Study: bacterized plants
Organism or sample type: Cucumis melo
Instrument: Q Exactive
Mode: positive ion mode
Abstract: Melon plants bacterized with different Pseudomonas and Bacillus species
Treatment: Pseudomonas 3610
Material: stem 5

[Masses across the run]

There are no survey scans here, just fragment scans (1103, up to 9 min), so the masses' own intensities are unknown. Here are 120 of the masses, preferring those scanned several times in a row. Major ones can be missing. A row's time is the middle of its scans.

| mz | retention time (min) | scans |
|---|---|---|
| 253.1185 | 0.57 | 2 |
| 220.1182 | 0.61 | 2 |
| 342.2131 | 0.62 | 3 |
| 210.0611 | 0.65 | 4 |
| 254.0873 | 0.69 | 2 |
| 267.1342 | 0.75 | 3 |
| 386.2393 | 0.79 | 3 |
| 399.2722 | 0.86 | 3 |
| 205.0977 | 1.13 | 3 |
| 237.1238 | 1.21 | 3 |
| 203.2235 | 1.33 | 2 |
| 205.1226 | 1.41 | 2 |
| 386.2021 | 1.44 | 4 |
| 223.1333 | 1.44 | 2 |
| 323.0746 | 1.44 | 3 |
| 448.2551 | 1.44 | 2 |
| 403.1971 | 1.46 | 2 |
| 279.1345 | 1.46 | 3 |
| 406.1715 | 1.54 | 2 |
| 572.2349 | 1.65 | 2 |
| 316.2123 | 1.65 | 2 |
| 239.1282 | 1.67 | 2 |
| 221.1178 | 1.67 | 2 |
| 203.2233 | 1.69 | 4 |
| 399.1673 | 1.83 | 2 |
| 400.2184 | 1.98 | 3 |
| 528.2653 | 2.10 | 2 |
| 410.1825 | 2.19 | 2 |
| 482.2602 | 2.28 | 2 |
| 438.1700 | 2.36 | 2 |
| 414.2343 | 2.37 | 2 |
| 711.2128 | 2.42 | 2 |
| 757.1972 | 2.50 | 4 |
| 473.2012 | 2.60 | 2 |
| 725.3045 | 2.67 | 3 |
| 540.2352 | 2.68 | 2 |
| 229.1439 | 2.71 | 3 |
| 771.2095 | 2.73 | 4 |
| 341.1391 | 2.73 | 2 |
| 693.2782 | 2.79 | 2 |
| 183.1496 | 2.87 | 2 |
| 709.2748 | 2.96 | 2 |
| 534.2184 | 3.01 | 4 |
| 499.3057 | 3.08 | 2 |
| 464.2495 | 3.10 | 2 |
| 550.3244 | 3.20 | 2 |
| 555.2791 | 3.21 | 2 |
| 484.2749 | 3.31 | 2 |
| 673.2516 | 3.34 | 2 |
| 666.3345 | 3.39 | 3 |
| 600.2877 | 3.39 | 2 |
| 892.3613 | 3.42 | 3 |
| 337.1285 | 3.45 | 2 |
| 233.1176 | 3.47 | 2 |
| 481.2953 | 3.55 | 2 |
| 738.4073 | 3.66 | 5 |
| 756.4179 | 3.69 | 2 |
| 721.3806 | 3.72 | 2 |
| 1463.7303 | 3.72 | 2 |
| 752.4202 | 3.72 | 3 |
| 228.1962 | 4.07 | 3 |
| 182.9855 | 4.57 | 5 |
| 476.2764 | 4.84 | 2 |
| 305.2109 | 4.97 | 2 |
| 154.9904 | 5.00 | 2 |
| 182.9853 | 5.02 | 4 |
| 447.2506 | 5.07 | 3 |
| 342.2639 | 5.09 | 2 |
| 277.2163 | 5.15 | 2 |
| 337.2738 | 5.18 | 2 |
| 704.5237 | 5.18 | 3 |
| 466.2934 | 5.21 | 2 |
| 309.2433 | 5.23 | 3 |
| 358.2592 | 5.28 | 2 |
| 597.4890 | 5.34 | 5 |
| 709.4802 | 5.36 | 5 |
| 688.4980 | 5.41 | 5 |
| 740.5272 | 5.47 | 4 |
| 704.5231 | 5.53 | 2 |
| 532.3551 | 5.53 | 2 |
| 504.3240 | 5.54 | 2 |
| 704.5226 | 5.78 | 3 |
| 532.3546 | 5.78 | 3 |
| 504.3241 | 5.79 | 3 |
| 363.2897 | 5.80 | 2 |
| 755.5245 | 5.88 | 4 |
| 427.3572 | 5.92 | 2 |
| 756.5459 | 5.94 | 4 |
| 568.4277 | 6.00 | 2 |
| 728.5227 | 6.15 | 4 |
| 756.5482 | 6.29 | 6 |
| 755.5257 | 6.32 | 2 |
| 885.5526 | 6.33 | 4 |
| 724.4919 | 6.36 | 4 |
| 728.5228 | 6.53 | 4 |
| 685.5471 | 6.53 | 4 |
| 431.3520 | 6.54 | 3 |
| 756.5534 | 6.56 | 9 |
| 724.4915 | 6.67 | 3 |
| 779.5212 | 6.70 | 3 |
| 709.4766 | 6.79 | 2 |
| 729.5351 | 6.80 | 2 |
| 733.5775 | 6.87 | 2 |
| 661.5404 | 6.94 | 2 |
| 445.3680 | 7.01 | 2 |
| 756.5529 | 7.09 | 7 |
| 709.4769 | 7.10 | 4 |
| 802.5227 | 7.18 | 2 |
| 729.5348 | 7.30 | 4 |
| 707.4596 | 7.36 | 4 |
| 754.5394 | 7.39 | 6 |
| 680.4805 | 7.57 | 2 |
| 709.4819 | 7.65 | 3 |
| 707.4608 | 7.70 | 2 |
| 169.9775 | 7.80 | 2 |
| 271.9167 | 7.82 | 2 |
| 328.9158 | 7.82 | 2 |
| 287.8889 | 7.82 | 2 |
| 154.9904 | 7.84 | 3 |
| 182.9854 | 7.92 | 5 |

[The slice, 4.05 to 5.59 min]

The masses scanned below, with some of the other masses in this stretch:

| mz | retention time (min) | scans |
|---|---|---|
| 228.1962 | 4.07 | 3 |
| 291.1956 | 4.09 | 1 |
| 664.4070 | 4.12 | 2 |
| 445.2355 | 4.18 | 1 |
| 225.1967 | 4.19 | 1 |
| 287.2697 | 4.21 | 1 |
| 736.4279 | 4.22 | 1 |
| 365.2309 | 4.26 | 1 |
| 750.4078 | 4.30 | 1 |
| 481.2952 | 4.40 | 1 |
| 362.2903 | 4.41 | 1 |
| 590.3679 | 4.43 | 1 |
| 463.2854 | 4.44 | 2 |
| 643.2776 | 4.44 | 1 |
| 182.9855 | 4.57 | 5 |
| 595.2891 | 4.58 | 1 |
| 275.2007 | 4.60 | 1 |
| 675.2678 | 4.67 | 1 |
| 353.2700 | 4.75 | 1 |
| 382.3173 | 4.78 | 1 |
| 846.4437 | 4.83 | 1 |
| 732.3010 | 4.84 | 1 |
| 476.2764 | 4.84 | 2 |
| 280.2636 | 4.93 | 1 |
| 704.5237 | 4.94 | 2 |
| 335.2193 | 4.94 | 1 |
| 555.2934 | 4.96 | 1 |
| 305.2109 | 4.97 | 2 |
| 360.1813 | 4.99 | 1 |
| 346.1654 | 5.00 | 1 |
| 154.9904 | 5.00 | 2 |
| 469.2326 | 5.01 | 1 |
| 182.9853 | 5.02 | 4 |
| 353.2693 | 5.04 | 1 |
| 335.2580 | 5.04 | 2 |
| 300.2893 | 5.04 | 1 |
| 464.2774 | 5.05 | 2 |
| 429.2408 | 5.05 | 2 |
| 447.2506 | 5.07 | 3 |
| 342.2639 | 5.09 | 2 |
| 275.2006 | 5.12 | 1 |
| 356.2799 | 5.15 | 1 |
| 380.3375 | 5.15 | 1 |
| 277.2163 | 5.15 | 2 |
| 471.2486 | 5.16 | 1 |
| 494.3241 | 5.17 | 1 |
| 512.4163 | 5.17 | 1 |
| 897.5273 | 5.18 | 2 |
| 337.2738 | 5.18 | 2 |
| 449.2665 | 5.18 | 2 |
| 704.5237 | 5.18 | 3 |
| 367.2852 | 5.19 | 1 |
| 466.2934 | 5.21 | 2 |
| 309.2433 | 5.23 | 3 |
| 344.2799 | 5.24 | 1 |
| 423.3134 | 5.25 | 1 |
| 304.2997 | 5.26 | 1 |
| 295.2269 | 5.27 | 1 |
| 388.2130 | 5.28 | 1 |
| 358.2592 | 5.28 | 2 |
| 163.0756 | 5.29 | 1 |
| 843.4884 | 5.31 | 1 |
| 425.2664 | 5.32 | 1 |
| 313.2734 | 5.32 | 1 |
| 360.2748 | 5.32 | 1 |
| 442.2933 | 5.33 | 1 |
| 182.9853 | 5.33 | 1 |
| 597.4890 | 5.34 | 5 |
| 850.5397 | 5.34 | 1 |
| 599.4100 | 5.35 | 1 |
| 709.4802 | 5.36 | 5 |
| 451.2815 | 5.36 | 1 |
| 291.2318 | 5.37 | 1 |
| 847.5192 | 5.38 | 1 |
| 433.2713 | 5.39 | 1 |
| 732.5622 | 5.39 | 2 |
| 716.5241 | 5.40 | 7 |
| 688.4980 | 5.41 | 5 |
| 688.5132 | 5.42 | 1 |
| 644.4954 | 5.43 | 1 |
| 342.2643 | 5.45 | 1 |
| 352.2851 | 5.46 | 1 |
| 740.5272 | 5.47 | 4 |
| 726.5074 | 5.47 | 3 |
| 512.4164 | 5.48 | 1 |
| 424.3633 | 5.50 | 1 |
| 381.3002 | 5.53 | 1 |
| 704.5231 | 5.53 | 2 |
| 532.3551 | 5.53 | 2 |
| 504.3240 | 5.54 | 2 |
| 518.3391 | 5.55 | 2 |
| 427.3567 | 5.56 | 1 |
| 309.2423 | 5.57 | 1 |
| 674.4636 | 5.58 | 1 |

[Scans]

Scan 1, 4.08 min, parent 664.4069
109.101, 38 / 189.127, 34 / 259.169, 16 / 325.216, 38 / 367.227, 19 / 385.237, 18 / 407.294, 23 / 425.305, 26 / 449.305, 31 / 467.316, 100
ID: Likely formula C36H54O10 ([M+NH4]+, ion C36H58NO10+).
Structure candidates for C36H54O10 [M+NH4]+, most likely first:
- 0.12 CC(C)=CC1CC(C)(O)C2C(CC3(C)C4CC=C5C(CC(OC6OC(CO)C(O)C(O)C6O)C(=O)C5(C)C)C4(C)C(=O)CC23C)O1 (in silico)
- 0.88 not listed
Annotated peaks:
- m/z 109.101 C8H13+
- m/z 189.127 C13H17O+
- m/z 259.169 C17H23O2+
- m/z 325.216 C22H29O2+
- m/z 367.227 C24H31O3+
- m/z 385.237 C24H33O4+
- m/z 407.294 C28H39O2+
- m/z 425.305 C28H41O3+
- m/z 467.316 C30H43O4+

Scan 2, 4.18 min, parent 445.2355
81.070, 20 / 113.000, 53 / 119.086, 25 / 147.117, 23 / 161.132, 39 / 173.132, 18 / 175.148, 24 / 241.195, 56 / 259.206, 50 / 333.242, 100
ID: Likely formula C22H37O7P ([M+H]+, ion C22H38O7P+).
Structure candidates for C22H37O7P [M+H]+, most likely first:
- 0.08 CCC=CCC=CCC=CCC=CCCCCC(=O)OCC(O)COP(=O)(O)OC (in silico)
- 0.03 CCC=CCC=CCC=CCC=CCCCCC(=O)OC(CO)COP(=O)(O)OC (in silico)
- 0.89 not listed
Annotated peaks:
- m/z 81.070 C6H9+
- m/z 113.000 CH6O4P+
- m/z 119.086 C9H11+
- m/z 147.117 C11H15+
- m/z 161.132 C12H17+
- m/z 173.132 C13H17+
- m/z 175.148 C13H19+
- m/z 241.195 C18H25+
- m/z 259.206 C18H27O+
- m/z 333.242 C21H33O3+

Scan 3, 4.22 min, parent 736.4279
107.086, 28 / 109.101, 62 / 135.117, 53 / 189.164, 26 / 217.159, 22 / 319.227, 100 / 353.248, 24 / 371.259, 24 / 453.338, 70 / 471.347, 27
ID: Likely formula C39H58O12 ([M+NH4]+, ion C39H62NO12+).
Annotated peaks:
- m/z 107.086 C8H11+
- m/z 109.101 C8H13+
- m/z 135.117 C10H15+
- m/z 189.164 C14H21+
- m/z 217.159 C15H21O+
- m/z 319.227 C20H31O3+
- m/z 353.248 C24H33O2+
- m/z 371.259 C24H35O3+
- m/z 453.338 C30H45O3+
- m/z 471.347 C30H47O4+

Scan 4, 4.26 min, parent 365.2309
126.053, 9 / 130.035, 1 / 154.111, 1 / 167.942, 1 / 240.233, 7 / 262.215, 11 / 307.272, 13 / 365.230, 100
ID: Composition C19H34NaO5+; not identified further. Another ion of the same compound would help confirm this.

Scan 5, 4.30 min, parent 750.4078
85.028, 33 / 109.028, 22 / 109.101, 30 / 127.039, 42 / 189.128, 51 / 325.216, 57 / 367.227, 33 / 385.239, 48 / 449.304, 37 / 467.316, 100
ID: Likely formula C39H56O13 ([M+NH4]+, ion C39H60NO13+).
Structure candidates for C39H56O13 [M+NH4]+, most likely first:
- 0.17 CC(C)=CC1CC(C)(O)C2C(CC3(C)C4CC=C5C(CC(OC6OC(COC(=O)CC(=O)O)C(O)C(O)C6O)C(=O)C5(C)C)C4(C)C(=O)CC23C)O1 (in silico)
- 0.83 not listed
Annotated peaks:
- m/z 85.028 C4H5O2+
- m/z 109.028 C6H5O2+
- m/z 109.101 C8H13+
- m/z 127.039 C6H7O3+
- m/z 189.128 C13H17O+
- m/z 325.216 C22H29O2+
- m/z 367.227 C24H31O3+
- m/z 385.239 C24H33O4+
- m/z 449.304 C30H41O3+
- m/z 467.316 C30H43O4+

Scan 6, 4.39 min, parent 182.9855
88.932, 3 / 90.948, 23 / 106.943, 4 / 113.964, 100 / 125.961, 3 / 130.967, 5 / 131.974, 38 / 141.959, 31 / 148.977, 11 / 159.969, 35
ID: Reads as inorganic or metal-containing ion.

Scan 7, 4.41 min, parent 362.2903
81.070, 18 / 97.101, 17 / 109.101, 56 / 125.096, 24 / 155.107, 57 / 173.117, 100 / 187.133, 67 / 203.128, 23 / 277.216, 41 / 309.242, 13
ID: Likely formula C19H36O5 ([M+NH4]+, ion C19H40NO5+).
Annotated peaks:
- m/z 81.070 C6H9+
- m/z 97.101 C7H13+
- m/z 109.101 C8H13+
- m/z 125.096 C8H13O+
- m/z 155.107 C9H15O2+
- m/z 173.117 C9H17O3+
- m/z 187.133 C10H19O3+
- m/z 203.128 C10H19O4+
- m/z 277.216 C18H29O2+
- m/z 309.242 C19H33O3+ (2 H2O + NH3 lost)

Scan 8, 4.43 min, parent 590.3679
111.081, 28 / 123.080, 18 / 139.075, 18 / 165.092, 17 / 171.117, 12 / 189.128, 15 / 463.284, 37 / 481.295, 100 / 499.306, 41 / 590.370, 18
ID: Tentatively CCC(=O)OC(C)(C)C=CC(=O)C(C)(O)C1C(O)CC2(C)C3CC=C4C(CC(O)C(=O)C4(C)C)C3(C)C(=O)CC12C (C33H48O8, [M+NH4]+). Class: Steroids and steroid derivatives.
Structure candidates for C33H48O8 [M+NH4]+, most likely first:
- 0.62 CCC(=O)OC(C)(C)C=CC(=O)C(C)(O)C1C(O)CC2(C)C3CC=C4C(CC(O)C(=O)C4(C)C)C3(C)C(=O)CC12C
- 0.38 not listed
Annotated peaks:
- m/z 111.081 C7H11O+
- m/z 123.080 C8H11O+
- m/z 139.075 C8H11O2+
- m/z 165.092 C10H13O2+
- m/z 171.117 C13H15+
- m/z 189.128 C13H17O+
- m/z 463.284 C30H39O4+
- m/z 481.295 C30H41O5+
- m/z 499.306 C30H43O6+ (C3H9NO2 lost)
- m/z 590.370 C33H52NO8+ precursor

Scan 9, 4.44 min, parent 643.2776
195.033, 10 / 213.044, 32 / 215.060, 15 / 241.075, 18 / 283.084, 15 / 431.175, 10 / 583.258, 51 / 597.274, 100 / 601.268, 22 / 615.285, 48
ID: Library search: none. Formula: undetermined. Neutral losses: C2H2O to 601.268, CH2O2 to 597.274, C2H4O2 to 583.258.

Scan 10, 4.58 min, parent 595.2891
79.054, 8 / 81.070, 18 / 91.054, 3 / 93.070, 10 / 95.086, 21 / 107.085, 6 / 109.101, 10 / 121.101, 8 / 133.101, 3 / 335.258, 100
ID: Probably LPI 18:3, C27H47O12P, as [M+H]+.
Annotated peaks:
- m/z 79.054 C6H7+
- m/z 81.070 C6H9+
- m/z 93.070 C7H9+
- m/z 95.086 C7H11+
- m/z 107.085 C8H11+
- m/z 109.101 C8H13+
- m/z 121.101 C9H13+
- m/z 335.258 C21H35O3+

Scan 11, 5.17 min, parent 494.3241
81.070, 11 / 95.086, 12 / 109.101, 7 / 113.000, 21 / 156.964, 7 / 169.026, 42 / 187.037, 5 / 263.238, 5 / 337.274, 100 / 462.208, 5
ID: Best ion formula, uncertain: C24H49NO7P+.
Annotated peaks:
- m/z 81.070 C6H9+
- m/z 95.086 C7H11+
- m/z 109.101 C8H13+
- m/z 113.000 CH6O4P+
- m/z 169.026 C4H10O5P+
- m/z 187.037 C4H12O6P+
- m/z 263.238 C18H31O+
- m/z 337.274 C21H37O3+

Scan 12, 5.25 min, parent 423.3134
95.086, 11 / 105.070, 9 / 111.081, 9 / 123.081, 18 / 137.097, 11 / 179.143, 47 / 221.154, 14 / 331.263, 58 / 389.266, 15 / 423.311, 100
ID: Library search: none. Formula: undetermined. Small ions: 137.097 C9H13O+, 123.081 C8H11O+, 111.081 C7H11O+, 105.070 C8H9+, 95.086 C7H11+.

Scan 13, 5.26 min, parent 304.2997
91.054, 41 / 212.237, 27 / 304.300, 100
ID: [M]+ of C21H38N: Benzododecinium, CCCCCCCCCCCC[N+](C)(C)Cc1ccccc1, or an isomer much like it.
Annotated peaks:
- m/z 91.054 C7H7+
- m/z 212.237 C14H30N+ (C7H8 lost)
- m/z 304.300 C21H38N+ precursor

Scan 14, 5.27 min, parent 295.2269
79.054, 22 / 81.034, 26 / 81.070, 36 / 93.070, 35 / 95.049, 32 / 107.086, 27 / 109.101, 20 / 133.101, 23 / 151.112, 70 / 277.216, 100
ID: Likely formula C18H30O3 ([M+H]+, ion C18H31O3+).
Annotated peaks:
- m/z 79.054 C6H7+
- m/z 81.034 C5H5O+
- m/z 81.070 C6H9+
- m/z 93.070 C7H9+
- m/z 95.049 C6H7O+
- m/z 107.086 C8H11+
- m/z 109.101 C8H13+
- m/z 133.101 C10H13+
- m/z 151.112 C10H15O+
- m/z 277.216 C18H29O2+ (H2O lost)

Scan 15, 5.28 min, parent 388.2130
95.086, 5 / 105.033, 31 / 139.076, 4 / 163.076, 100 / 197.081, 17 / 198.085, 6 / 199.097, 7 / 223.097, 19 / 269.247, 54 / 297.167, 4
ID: Best ion formula, uncertain: C22H30NO5+.
Annotated peaks:
- m/z 95.086 C7H11+
- m/z 105.033 C7H5O+
- m/z 139.076 C8H11O2+
- m/z 163.076 C10H11O2+
- m/z 197.081 C10H13O4+
- m/z 199.097 C10H15O4+
- m/z 223.097 C12H15O4+

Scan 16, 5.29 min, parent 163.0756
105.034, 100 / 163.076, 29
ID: Likely formula C10H10O2 ([M+H]+, ion C10H11O2+). This scan alone may not settle the call.
Structure candidates for C10H10O2 [M+H]+, most likely first:
- 0.29 Allyl benzoate, C=CCOC(=O)c1ccccc1
- 0.21 Benzoylacetone, CC(=O)CC(=O)c1ccccc1
- 0.14 1-(7-methoxycyclohepta-1,3,4,6-tetraen-1-yl)ethanone, COC1=CC=C=CC=C1C(C)=O
- 0.36 not listed
Annotated peaks:
- m/z 105.034 C7H5O+ (C3H6O lost)
- m/z 163.076 C10H11O2+ precursor

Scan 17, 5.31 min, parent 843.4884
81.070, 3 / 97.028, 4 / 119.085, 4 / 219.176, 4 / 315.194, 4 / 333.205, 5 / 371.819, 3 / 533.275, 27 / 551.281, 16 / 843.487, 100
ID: Likely formula C45H72O13 ([M+Na]+, ion C45H72NaO13+). This scan alone may not settle the call.
Annotated peaks:
- m/z 81.070 C6H9+
- m/z 97.028 C5H5O2+
- m/z 119.085 C9H11+
- m/z 315.194 C18H28NaO3+
- m/z 333.205 C18H30NaO4+
- m/z 533.275 C29H41O9+
- m/z 551.281 C27H44NaO10+
- m/z 843.487 C45H72NaO13+ precursor

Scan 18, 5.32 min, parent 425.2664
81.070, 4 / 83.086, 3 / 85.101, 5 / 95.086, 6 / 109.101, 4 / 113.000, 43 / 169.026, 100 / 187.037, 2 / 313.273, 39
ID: Tentatively CCCCCCCCCCCCCCCC(=O)OCC(O)COP(=O)(O)OC or a related isomer (C20H41O7P, [M+H]+).
Annotated peaks:
- m/z 85.101 C6H13+
- m/z 95.086 C7H11+
- m/z 113.000 CH6O4P+
- m/z 169.026 C4H10O5P+
- m/z 313.273 C19H37O3+

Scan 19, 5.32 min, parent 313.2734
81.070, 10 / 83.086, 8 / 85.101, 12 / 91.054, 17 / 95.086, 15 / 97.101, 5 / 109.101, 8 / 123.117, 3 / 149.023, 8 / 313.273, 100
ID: Probably MG 16:0, C19H38O4, as [M+H-H2O]+.
Annotated peaks:
- m/z 81.070 C6H9+
- m/z 83.086 C6H11+
- m/z 85.101 C6H13+
- m/z 91.054 C7H7+
- m/z 95.086 C7H11+
- m/z 97.101 C7H13+
- m/z 109.101 C8H13+
- m/z 123.117 C9H15+
- m/z 313.273 C19H37O3+ precursor

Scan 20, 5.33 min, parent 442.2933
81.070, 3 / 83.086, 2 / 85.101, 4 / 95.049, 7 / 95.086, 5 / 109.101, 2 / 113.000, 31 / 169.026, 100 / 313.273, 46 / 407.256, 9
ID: Appears at about the same time as scan 18, and together they fit one molecule, C20H41O7P, as [M+H]+ there and [M+NH4]+ here. Tentatively CCCCCCCCCCCCCCCC(=O)OCC(O)COP(=O)(O)OC or a related isomer (C20H41O7P, [M+NH4]+).
Annotated peaks:
- m/z 95.049 C6H7O+
- m/z 95.086 C7H11+
- m/z 113.000 CH6O4P+
- m/z 169.026 C4H10O5P+
- m/z 313.273 C19H37O3+
- m/z 407.256 C20H40O6P+ (H2O + NH3 lost)

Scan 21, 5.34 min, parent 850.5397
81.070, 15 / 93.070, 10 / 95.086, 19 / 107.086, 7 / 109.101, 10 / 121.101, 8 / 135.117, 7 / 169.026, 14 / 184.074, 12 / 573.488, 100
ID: Likely formula C43H77O13P ([M+NH4]+, ion C43H81NO13P+).
Annotated peaks:
- m/z 81.070 C6H9+
- m/z 93.070 C7H9+
- m/z 95.086 C7H11+
- m/z 107.086 C8H11+
- m/z 109.101 C8H13+
- m/z 121.101 C9H13+
- m/z 135.117 C10H15+
- m/z 169.026 C4H10O5P+
- m/z 184.074 C5H15NO4P+
- m/z 573.488 C37H65O4+

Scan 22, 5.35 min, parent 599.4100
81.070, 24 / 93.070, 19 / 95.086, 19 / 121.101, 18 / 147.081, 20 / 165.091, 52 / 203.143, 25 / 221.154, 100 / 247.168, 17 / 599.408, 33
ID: Best ion formula, uncertain: C40H55O4+.
Annotated peaks:
- m/z 81.070 C6H9+
- m/z 93.070 C7H9+
- m/z 95.086 C7H11+
- m/z 121.101 C9H13+
- m/z 147.081 C10H11O+
- m/z 165.091 C10H13O2+
- m/z 203.143 C14H19O+
- m/z 221.154 C14H21O2+
- m/z 599.408 C40H55O4+ precursor

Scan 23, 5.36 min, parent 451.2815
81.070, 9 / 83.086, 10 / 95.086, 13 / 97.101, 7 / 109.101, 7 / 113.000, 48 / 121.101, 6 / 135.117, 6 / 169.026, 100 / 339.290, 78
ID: Tentatively CCCCCCCCC=CCCCCCCCC(=O)OCC(O)COP(=O)(O)OC or a related isomer (C22H43O7P, [M+H]+). Class: Glycerophospholipids.
Annotated peaks:
- m/z 81.070 C6H9+
- m/z 83.086 C6H11+
- m/z 95.086 C7H11+
- m/z 97.101 C7H13+
- m/z 109.101 C8H13+
- m/z 113.000 CH6O4P+
- m/z 121.101 C9H13+
- m/z 135.117 C10H15+
- m/z 169.026 C4H10O5P+
- m/z 339.290 C21H39O3+

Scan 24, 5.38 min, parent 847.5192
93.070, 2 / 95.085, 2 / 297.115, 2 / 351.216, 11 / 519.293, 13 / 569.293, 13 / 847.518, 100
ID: Likely formula C45H76O13 ([M+Na]+, ion C45H76NaO13+). This scan alone may not settle the call.
Annotated peaks:
- m/z 93.070 C7H9+
- m/z 95.085 C7H11+
- m/z 351.216 C20H31O5+
- m/z 519.293 C27H44NaO8+
- m/z 569.293 C27H46NaO11+
- m/z 847.518 C45H76NaO13+ precursor

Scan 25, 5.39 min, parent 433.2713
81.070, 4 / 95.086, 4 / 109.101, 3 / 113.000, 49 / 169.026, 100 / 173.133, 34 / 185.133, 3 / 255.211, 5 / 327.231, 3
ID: Composition C22H42O6P+; not identified further. Another ion of the same compound would help confirm this.
Annotated peaks:
- m/z 113.000 CH6O4P+
- m/z 169.026 C4H10O5P+
- m/z 173.133 C13H17+
- m/z 255.211 C19H27+

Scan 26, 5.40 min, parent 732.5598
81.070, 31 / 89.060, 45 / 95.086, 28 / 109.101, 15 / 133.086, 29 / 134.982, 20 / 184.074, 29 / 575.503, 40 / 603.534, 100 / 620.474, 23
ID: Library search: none. Candidate ion formulas, none certain: C40H78NO10+ 0.28. Small ions: 133.086 C6H13O3+, 109.101 C8H13+, 95.086 C7H11+, 89.060 C4H9O2+, 81.070 C6H9+. Commonly read as 133.086 (polyethylene glycol unit), 89.060 (polyethylene glycol unit), though other structures fit.

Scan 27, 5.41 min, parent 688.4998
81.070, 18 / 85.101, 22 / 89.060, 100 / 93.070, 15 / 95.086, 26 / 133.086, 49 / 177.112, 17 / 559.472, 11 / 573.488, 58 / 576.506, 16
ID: Best ion formula, uncertain: C37H70NO10+. This spectrum alone may not be enough to confirm it.
Annotated peaks:
- m/z 81.070 C6H9+
- m/z 85.101 C6H13+
- m/z 93.070 C7H9+
- m/z 95.086 C7H11+
- m/z 559.472 C36H63O4+

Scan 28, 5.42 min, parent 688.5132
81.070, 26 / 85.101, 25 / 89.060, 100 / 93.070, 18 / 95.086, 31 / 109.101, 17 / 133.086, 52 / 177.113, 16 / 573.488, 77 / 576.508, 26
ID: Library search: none. Formula: undetermined. Small ions: 133.086 C6H13O3+, 109.101 C8H13+, 95.086 C7H11+, 93.070 C7H9+, 89.060 C4H9O2+, 85.101 C6H13+, 81.070 C6H9+. Commonly read as 133.086 (polyethylene glycol unit), 89.060 (polyethylene glycol unit), though other structures fit.

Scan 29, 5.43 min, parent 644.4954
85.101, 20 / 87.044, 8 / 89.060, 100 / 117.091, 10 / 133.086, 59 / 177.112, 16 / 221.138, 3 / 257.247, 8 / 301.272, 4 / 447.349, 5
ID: Tentatively CCCCCCCCCCCCOCCOCCOCCOCCOCCOCCOCCOCCOCCOCCO or a related isomer (C32H66O11, [M+NH4]+). Class: Organooxygen compounds.
Annotated peaks:
- m/z 85.101 C6H13+
- m/z 87.044 C4H7O2+
- m/z 89.060 C4H9O2+
- m/z 117.091 C6H13O2+
- m/z 133.086 C6H13O3+
- m/z 177.112 C8H17O4+
- m/z 257.247 C16H33O2+

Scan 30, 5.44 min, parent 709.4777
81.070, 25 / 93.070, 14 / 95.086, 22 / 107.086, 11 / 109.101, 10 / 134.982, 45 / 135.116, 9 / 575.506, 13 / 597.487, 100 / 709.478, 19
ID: Likely formula C38H71O8P ([M+Na]+, ion C38H71NaO8P+).
Annotated peaks:
- m/z 81.070 C6H9+
- m/z 93.070 C7H9+
- m/z 95.086 C7H11+
- m/z 107.086 C8H11+
- m/z 109.101 C8H13+
- m/z 134.982 CH5NaO4P+
- m/z 135.116 C10H15+
- m/z 709.478 C38H71NaO8P+ precursor

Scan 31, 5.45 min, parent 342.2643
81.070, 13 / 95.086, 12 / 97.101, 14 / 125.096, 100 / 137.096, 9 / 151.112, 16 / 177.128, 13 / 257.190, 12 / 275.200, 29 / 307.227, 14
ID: Composition C19H36NO4+; not identified further. Class: Fatty Acyls.
Annotated peaks:
- m/z 81.070 C6H9+
- m/z 95.086 C7H11+
- m/z 97.101 C7H13+
- m/z 125.096 C8H13O+
- m/z 137.096 C9H13O+
- m/z 151.112 C10H15O+
- m/z 177.128 C12H17O+
- m/z 257.190 C18H25O+
- m/z 275.200 C18H27O2+
- m/z 307.227 C19H31O3+ (H2O + NH3 lost)

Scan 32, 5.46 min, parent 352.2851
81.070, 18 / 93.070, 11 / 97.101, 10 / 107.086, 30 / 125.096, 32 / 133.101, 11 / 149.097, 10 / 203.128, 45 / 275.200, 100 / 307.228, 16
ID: Composition C21H38NO3+; not identified further.
Annotated peaks:
- m/z 81.070 C6H9+
- m/z 93.070 C7H9+
- m/z 97.101 C7H13+
- m/z 107.086 C8H11+
- m/z 125.096 C8H13O+
- m/z 133.101 C10H13+
- m/z 149.097 C10H13O+
- m/z 275.200 C18H27O2+
- m/z 307.228 C19H31O3+ (C2H7N lost)

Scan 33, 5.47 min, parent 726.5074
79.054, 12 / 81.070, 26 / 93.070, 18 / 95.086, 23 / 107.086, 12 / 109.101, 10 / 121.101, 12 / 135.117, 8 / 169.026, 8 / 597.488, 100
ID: Tentatively CCC=CCC=CCC=CCCCCCCCC(=O)OC(COC(=O)CCCCCCCC=CCC=CCCCCC)COP(=O)(O)OC or a related isomer (C40H69O8P, [M+NH4]+).
Annotated peaks:
- m/z 79.054 C6H7+
- m/z 81.070 C6H9+
- m/z 93.070 C7H9+
- m/z 95.086 C7H11+
- m/z 107.086 C8H11+
- m/z 109.101 C8H13+
- m/z 121.101 C9H13+
- m/z 135.117 C10H15+
- m/z 169.026 C4H10O5P+

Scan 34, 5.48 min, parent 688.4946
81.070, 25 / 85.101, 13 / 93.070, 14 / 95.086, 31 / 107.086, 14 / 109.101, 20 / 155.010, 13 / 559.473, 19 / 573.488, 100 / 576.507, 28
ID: Composition C37H71NO8P+; not identified further.
Annotated peaks:
- m/z 81.070 C6H9+
- m/z 85.101 C6H13+
- m/z 93.070 C7H9+
- m/z 95.086 C7H11+
- m/z 107.086 C8H11+
- m/z 109.101 C8H13+
- m/z 155.010 C3H8O5P+
- m/z 559.473 C36H63O4+

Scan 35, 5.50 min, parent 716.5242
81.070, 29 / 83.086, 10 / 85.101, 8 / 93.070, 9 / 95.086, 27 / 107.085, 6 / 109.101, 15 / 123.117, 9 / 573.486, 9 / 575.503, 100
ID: phosphatidylethanolamine; PE 34:2; C39H74NO8P; [M+H]+.
Annotated peaks:
- m/z 81.070 C6H9+
- m/z 83.086 C6H11+
- m/z 85.101 C6H13+
- m/z 93.070 C7H9+
- m/z 95.086 C7H11+
- m/z 107.085 C8H11+
- m/z 109.101 C8H13+
- m/z 123.117 C9H15+
- m/z 573.486 C37H65O4+
- m/z 575.503 C37H67O4+

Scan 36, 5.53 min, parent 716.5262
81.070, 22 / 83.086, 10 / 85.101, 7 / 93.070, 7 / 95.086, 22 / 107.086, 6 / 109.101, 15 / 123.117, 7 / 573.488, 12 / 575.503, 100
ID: Level 3: PE 34:2 | C39H74NO8P | [M+H]+. Only the total of carbons and double bonds is known.
Annotated peaks:
- m/z 81.070 C6H9+
- m/z 83.086 C6H11+
- m/z 85.101 C6H13+
- m/z 93.070 C7H9+
- m/z 95.086 C7H11+
- m/z 107.086 C8H11+
- m/z 109.101 C8H13+
- m/z 123.117 C9H15+
- m/z 573.488 C37H65O4+
- m/z 575.503 C37H67O4+

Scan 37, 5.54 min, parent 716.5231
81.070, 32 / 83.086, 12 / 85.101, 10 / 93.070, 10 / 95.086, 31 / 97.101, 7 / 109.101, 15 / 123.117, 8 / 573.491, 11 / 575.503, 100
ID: [M+H]+ of PE 34:2, C39H74NO8P (rule-based lipid annotation).
Annotated peaks:
- m/z 81.070 C6H9+
- m/z 83.086 C6H11+
- m/z 85.101 C6H13+
- m/z 93.070 C7H9+
- m/z 95.086 C7H11+
- m/z 97.101 C7H13+
- m/z 109.101 C8H13+
- m/z 123.117 C9H15+
- m/z 573.491 C37H65O4+
- m/z 575.503 C37H67O4+

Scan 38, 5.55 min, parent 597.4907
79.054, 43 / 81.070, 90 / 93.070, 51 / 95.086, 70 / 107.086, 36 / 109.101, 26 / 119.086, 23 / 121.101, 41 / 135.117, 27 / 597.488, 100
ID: Composition C39H65O4+; not identified further. Class: Glycerolipids.
Annotated peaks:
- m/z 79.054 C6H7+
- m/z 81.070 C6H9+
- m/z 93.070 C7H9+
- m/z 95.086 C7H11+
- m/z 107.086 C8H11+
- m/z 109.101 C8H13+
- m/z 119.086 C9H11+
- m/z 121.101 C9H13+
- m/z 135.117 C10H15+
- m/z 597.488 C39H65O4+ precursor

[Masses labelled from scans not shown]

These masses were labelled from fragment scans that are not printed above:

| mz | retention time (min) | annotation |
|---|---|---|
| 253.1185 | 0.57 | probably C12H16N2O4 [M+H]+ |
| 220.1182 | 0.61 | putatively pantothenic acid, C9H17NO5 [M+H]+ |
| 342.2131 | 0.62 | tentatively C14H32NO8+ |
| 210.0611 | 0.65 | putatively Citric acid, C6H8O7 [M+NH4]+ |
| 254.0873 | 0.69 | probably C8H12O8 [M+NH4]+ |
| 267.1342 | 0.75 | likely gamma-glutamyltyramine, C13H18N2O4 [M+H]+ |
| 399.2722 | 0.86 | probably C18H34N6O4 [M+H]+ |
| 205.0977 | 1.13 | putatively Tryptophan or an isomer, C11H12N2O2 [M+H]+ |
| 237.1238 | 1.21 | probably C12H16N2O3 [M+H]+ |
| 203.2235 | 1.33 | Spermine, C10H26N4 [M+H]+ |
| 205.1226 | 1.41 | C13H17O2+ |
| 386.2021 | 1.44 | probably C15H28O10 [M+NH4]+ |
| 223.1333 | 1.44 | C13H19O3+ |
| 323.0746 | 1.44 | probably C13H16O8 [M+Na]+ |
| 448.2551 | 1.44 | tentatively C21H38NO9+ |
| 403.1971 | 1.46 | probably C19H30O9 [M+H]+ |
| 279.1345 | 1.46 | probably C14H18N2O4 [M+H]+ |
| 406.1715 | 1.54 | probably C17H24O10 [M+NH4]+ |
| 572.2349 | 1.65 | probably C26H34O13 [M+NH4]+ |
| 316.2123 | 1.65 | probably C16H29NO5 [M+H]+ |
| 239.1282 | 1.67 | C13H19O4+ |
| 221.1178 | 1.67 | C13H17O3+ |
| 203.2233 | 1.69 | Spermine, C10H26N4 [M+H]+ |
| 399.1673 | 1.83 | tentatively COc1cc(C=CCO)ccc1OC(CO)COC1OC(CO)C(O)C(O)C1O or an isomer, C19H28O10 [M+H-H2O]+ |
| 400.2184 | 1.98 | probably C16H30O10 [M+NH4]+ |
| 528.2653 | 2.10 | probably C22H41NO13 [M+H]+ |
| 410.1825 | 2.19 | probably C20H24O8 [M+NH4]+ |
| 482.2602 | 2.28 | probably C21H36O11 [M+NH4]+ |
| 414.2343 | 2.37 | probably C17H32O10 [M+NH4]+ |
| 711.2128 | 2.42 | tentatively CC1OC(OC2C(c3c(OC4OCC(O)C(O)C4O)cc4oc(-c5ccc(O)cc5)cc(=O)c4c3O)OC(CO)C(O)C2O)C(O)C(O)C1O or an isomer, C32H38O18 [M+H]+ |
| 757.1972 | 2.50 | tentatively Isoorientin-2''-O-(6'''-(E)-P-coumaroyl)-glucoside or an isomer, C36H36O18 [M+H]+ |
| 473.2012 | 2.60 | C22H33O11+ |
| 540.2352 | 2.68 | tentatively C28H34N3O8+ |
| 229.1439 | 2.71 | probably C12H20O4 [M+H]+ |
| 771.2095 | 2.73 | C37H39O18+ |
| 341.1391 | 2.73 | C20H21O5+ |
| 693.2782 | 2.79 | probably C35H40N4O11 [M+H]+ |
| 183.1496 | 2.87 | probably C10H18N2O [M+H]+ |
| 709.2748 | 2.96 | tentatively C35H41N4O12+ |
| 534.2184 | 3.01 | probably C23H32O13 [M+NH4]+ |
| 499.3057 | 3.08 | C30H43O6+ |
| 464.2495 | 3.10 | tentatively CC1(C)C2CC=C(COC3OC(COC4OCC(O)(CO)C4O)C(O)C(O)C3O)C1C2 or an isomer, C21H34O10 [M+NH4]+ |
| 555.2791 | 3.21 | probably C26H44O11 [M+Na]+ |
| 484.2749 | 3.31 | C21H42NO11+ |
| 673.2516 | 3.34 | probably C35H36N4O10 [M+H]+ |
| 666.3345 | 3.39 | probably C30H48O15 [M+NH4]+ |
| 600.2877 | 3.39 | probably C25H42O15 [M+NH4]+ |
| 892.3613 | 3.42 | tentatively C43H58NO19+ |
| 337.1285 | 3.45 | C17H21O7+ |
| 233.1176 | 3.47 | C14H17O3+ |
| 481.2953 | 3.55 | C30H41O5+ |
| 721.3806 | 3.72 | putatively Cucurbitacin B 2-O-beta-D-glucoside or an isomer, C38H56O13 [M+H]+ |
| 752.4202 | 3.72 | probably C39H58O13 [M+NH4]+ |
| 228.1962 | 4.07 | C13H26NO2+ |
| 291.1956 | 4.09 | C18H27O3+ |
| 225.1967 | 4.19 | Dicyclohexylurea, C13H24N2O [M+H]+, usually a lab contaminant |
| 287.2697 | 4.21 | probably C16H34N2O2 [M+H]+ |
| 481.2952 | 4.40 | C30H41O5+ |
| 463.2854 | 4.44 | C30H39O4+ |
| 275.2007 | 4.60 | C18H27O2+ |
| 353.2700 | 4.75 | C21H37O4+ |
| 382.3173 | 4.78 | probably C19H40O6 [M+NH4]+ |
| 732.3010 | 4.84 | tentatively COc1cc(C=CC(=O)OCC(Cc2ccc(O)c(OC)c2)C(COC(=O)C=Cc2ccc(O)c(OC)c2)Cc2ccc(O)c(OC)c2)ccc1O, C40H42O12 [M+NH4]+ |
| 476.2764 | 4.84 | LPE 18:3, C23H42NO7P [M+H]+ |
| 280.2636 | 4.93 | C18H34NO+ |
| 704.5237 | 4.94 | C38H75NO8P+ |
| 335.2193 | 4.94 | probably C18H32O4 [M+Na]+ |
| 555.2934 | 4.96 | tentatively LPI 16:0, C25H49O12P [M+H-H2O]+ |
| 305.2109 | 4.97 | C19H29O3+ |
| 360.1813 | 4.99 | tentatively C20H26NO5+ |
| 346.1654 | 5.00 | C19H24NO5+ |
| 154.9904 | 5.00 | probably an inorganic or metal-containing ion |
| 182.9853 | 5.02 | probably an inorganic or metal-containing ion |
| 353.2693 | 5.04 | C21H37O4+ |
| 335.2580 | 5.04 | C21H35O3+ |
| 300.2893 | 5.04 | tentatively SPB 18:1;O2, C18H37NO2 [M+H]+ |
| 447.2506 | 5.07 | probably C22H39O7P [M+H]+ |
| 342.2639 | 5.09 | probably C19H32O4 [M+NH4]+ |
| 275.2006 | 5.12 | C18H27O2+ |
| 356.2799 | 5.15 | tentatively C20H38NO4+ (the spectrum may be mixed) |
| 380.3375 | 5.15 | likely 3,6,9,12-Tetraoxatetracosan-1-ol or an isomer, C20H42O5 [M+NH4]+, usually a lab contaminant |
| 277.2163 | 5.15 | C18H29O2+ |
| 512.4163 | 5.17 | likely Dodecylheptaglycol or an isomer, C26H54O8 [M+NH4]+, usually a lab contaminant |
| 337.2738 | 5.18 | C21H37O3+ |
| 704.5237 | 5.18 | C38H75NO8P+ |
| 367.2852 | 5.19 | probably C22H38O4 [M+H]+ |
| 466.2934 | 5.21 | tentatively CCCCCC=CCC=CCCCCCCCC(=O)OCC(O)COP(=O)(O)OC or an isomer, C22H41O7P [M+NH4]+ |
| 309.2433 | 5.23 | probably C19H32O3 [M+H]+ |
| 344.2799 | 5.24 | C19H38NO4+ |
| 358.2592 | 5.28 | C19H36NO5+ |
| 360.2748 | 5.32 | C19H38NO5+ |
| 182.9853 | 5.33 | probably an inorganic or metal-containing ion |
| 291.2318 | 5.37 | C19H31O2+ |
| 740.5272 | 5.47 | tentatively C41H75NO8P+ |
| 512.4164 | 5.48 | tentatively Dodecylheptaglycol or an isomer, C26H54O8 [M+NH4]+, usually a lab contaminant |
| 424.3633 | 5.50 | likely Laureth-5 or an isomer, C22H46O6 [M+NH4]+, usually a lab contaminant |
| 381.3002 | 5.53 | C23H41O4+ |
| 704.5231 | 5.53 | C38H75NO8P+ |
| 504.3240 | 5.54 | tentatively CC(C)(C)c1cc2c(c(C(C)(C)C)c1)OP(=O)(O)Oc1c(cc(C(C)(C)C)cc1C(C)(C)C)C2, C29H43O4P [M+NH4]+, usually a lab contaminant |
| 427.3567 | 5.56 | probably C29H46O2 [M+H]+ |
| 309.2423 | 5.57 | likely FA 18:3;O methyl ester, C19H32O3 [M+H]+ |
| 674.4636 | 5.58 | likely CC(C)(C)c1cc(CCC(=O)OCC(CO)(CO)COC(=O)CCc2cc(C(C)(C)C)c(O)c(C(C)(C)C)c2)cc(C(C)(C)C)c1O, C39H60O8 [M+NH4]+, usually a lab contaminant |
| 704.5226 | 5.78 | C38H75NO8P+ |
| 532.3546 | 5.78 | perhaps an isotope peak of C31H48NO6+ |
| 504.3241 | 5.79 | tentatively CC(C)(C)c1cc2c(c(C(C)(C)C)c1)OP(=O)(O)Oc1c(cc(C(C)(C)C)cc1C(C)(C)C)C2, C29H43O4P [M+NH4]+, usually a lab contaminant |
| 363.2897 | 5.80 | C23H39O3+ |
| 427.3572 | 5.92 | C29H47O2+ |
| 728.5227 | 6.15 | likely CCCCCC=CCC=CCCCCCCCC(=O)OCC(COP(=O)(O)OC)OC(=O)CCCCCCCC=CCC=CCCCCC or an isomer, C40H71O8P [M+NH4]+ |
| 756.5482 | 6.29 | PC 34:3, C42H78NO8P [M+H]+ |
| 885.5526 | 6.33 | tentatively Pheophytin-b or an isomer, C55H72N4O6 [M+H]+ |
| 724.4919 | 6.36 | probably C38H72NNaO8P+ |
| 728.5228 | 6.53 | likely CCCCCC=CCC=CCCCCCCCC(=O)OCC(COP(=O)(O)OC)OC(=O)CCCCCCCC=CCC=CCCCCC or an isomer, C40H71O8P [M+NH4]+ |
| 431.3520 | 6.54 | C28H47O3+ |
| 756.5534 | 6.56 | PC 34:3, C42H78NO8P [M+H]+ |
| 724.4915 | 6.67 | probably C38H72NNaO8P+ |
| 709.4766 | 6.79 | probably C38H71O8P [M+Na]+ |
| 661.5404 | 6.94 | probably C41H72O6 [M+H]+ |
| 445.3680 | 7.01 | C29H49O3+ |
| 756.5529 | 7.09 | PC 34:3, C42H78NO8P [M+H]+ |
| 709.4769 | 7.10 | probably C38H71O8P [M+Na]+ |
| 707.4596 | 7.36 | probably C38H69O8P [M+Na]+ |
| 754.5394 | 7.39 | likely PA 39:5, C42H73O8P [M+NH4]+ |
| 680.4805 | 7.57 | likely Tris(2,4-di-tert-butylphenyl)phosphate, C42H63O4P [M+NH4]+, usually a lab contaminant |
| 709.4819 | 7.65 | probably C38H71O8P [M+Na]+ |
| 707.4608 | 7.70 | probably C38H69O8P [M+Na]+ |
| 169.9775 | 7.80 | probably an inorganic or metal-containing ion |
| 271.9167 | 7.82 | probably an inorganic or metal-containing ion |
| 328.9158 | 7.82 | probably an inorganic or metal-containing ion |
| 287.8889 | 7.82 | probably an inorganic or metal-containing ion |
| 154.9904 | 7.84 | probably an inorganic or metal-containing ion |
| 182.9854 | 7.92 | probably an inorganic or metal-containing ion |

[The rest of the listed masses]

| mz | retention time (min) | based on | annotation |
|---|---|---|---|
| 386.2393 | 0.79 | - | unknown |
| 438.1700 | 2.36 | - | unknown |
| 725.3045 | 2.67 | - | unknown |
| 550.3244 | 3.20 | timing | probably [M+NH4]+ of the molecule that gives 555.2791 (C26H44O11) |
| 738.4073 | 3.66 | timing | probably [M+NH4]+ of the molecule that gives 721.3806 (putatively Cucurbitacin B 2-O-beta-D-glucoside or an isomer) |
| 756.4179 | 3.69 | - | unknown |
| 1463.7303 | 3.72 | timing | probably [2M+Na]+ of the molecule that gives 721.3806 (putatively Cucurbitacin B 2-O-beta-D-glucoside or an isomer) |
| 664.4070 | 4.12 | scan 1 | probably C36H54O10 [M+NH4]+ |
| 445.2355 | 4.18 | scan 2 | probably C22H37O7P [M+H]+ |
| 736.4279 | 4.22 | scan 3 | probably C39H58O12 [M+NH4]+ |
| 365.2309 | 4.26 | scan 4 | probably C19H34NaO5+ |
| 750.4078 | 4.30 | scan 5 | probably C39H56O13 [M+NH4]+ |
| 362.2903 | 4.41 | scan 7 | probably C19H36O5 [M+NH4]+ |
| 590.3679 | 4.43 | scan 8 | tentatively CCC(=O)OC(C)(C)C=CC(=O)C(C)(O)C1C(O)CC2(C)C3CC=C4C(CC(O)C(=O)C4(C)C)C3(C)C(=O)CC12C, C33H48O8 [M+NH4]+ |
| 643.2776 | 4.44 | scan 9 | unknown |
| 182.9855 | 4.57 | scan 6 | probably an inorganic or metal-containing ion |
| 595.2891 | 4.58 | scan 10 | likely LPI 18:3, C27H47O12P [M+H]+ |
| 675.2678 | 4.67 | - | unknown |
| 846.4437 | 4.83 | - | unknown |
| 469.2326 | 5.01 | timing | probably [M+Na]+ of the molecule that gives 447.2506 (C22H39O7P) |
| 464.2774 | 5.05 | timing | probably [M+NH4]+ of the molecule that gives 447.2506 (C22H39O7P) |
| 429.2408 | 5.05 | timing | probably [M+H-H2O]+ of the molecule that gives 447.2506 (C22H39O7P) |
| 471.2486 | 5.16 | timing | probably [M+Na]+ of the molecule that gives 466.2934 (tentatively CCCCCC=CCC=CCCCCCCCC(=O)OCC(O)COP(=O)(O)OC or an isomer) |
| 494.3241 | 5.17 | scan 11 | tentatively C24H49NO7P+ |
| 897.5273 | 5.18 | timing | probably [2M+H]+ of the molecule that gives 466.2934 (tentatively CCCCCC=CCC=CCCCCCCCC(=O)OCC(O)COP(=O)(O)OC or an isomer) |
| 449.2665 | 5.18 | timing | probably [M+H]+ of the molecule that gives 466.2934 (tentatively CCCCCC=CCC=CCCCCCCCC(=O)OCC(O)COP(=O)(O)OC or an isomer) |
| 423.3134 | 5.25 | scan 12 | unknown |
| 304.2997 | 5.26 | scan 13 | Benzododecinium or an isomer, C21H38N [M]+, usually a lab contaminant |
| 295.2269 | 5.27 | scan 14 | probably C18H30O3 [M+H]+ |
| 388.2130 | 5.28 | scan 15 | tentatively C22H30NO5+ |
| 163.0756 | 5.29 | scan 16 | probably C10H10O2 [M+H]+ |
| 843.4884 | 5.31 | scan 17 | probably C45H72O13 [M+Na]+ |
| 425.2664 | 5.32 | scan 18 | tentatively CCCCCCCCCCCCCCCC(=O)OCC(O)COP(=O)(O)OC or an isomer, C20H41O7P [M+H]+ |
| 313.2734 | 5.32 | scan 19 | likely MG 16:0, C19H38O4 [M+H-H2O]+ |
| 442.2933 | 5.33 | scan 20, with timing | probably [M+NH4]+ of the molecule that gives 425.2664 (tentatively CCCCCCCCCCCCCCCC(=O)OCC(O)COP(=O)(O)OC or an isomer) |
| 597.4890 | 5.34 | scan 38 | C39H65O4+ |
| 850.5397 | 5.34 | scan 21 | probably C43H77O13P [M+NH4]+ |
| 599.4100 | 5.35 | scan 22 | tentatively C40H55O4+ |
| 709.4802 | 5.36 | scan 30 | probably C38H71O8P [M+Na]+ |
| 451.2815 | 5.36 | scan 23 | tentatively CCCCCCCCC=CCCCCCCCC(=O)OCC(O)COP(=O)(O)OC or an isomer, C22H43O7P [M+H]+ |
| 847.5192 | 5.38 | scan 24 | probably C45H76O13 [M+Na]+ |
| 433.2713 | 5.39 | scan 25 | probably C22H42O6P+ |
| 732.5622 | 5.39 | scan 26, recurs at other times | unknown (perhaps background, or a peak's tail) |
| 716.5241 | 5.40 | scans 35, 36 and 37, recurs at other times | PE 34:2, C39H74NO8P [M+H]+ (perhaps background, or a peak's tail) |
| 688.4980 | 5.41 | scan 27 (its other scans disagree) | tentatively C37H70NO10+ |
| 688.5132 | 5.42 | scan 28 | unknown |
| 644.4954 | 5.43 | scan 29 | tentatively CCCCCCCCCCCCOCCOCCOCCOCCOCCOCCOCCOCCOCCOCCO or an isomer, C32H66O11 [M+NH4]+, usually a lab contaminant |
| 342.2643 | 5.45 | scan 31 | C19H36NO4+ |
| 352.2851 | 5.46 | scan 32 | C21H38NO3+ |
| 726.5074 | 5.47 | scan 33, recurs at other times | tentatively CCC=CCC=CCC=CCCCCCCCC(=O)OC(COC(=O)CCCCCCCC=CCC=CCCCCC)COP(=O)(O)OC or an isomer, C40H69O8P [M+NH4]+ (perhaps background, or a peak's tail) |
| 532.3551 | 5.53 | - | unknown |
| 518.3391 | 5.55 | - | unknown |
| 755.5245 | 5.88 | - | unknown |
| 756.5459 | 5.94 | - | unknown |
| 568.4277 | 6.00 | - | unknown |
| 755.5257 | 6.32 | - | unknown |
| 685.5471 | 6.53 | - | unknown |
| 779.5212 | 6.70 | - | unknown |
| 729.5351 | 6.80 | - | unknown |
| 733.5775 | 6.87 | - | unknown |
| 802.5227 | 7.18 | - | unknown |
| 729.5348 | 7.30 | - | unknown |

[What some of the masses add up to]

- At 3.21 min, 2 masses probably come from one molecule, C26H44O11: 555.2791 [M+Na]+ and 550.3244 [M+NH4]+.
- At 3.72 min, 3 masses probably come from one molecule, putatively Cucurbitacin B 2-O-beta-D-glucoside or an isomer (C38H56O13): 721.3806 [M+H]+, 738.4073 [M+NH4]+ and 1463.7303 [2M+Na]+.
- At 5.07 min, 4 masses probably come from one molecule, C22H39O7P: 447.2506 [M+H]+, 469.2326 [M+Na]+, 464.2774 [M+NH4]+ and 429.2408 [M+H-H2O]+.
- At 5.21 min, 4 masses probably come from one molecule, tentatively CCCCCC=CCC=CCCCCCCCC(=O)OCC(O)COP(=O)(O)OC or an isomer (C22H41O7P): 466.2934 [M+NH4]+, 449.2665 [M+H]+, 471.2486 [M+Na]+ and 897.5273 [2M+H]+.
- At 5.32 min, 2 masses probably come from one molecule, tentatively CCCCCCCCCCCCCCCC(=O)OCC(O)COP(=O)(O)OC or an isomer (C20H41O7P): 425.2664 [M+H]+ and 442.2933 [M+NH4]+.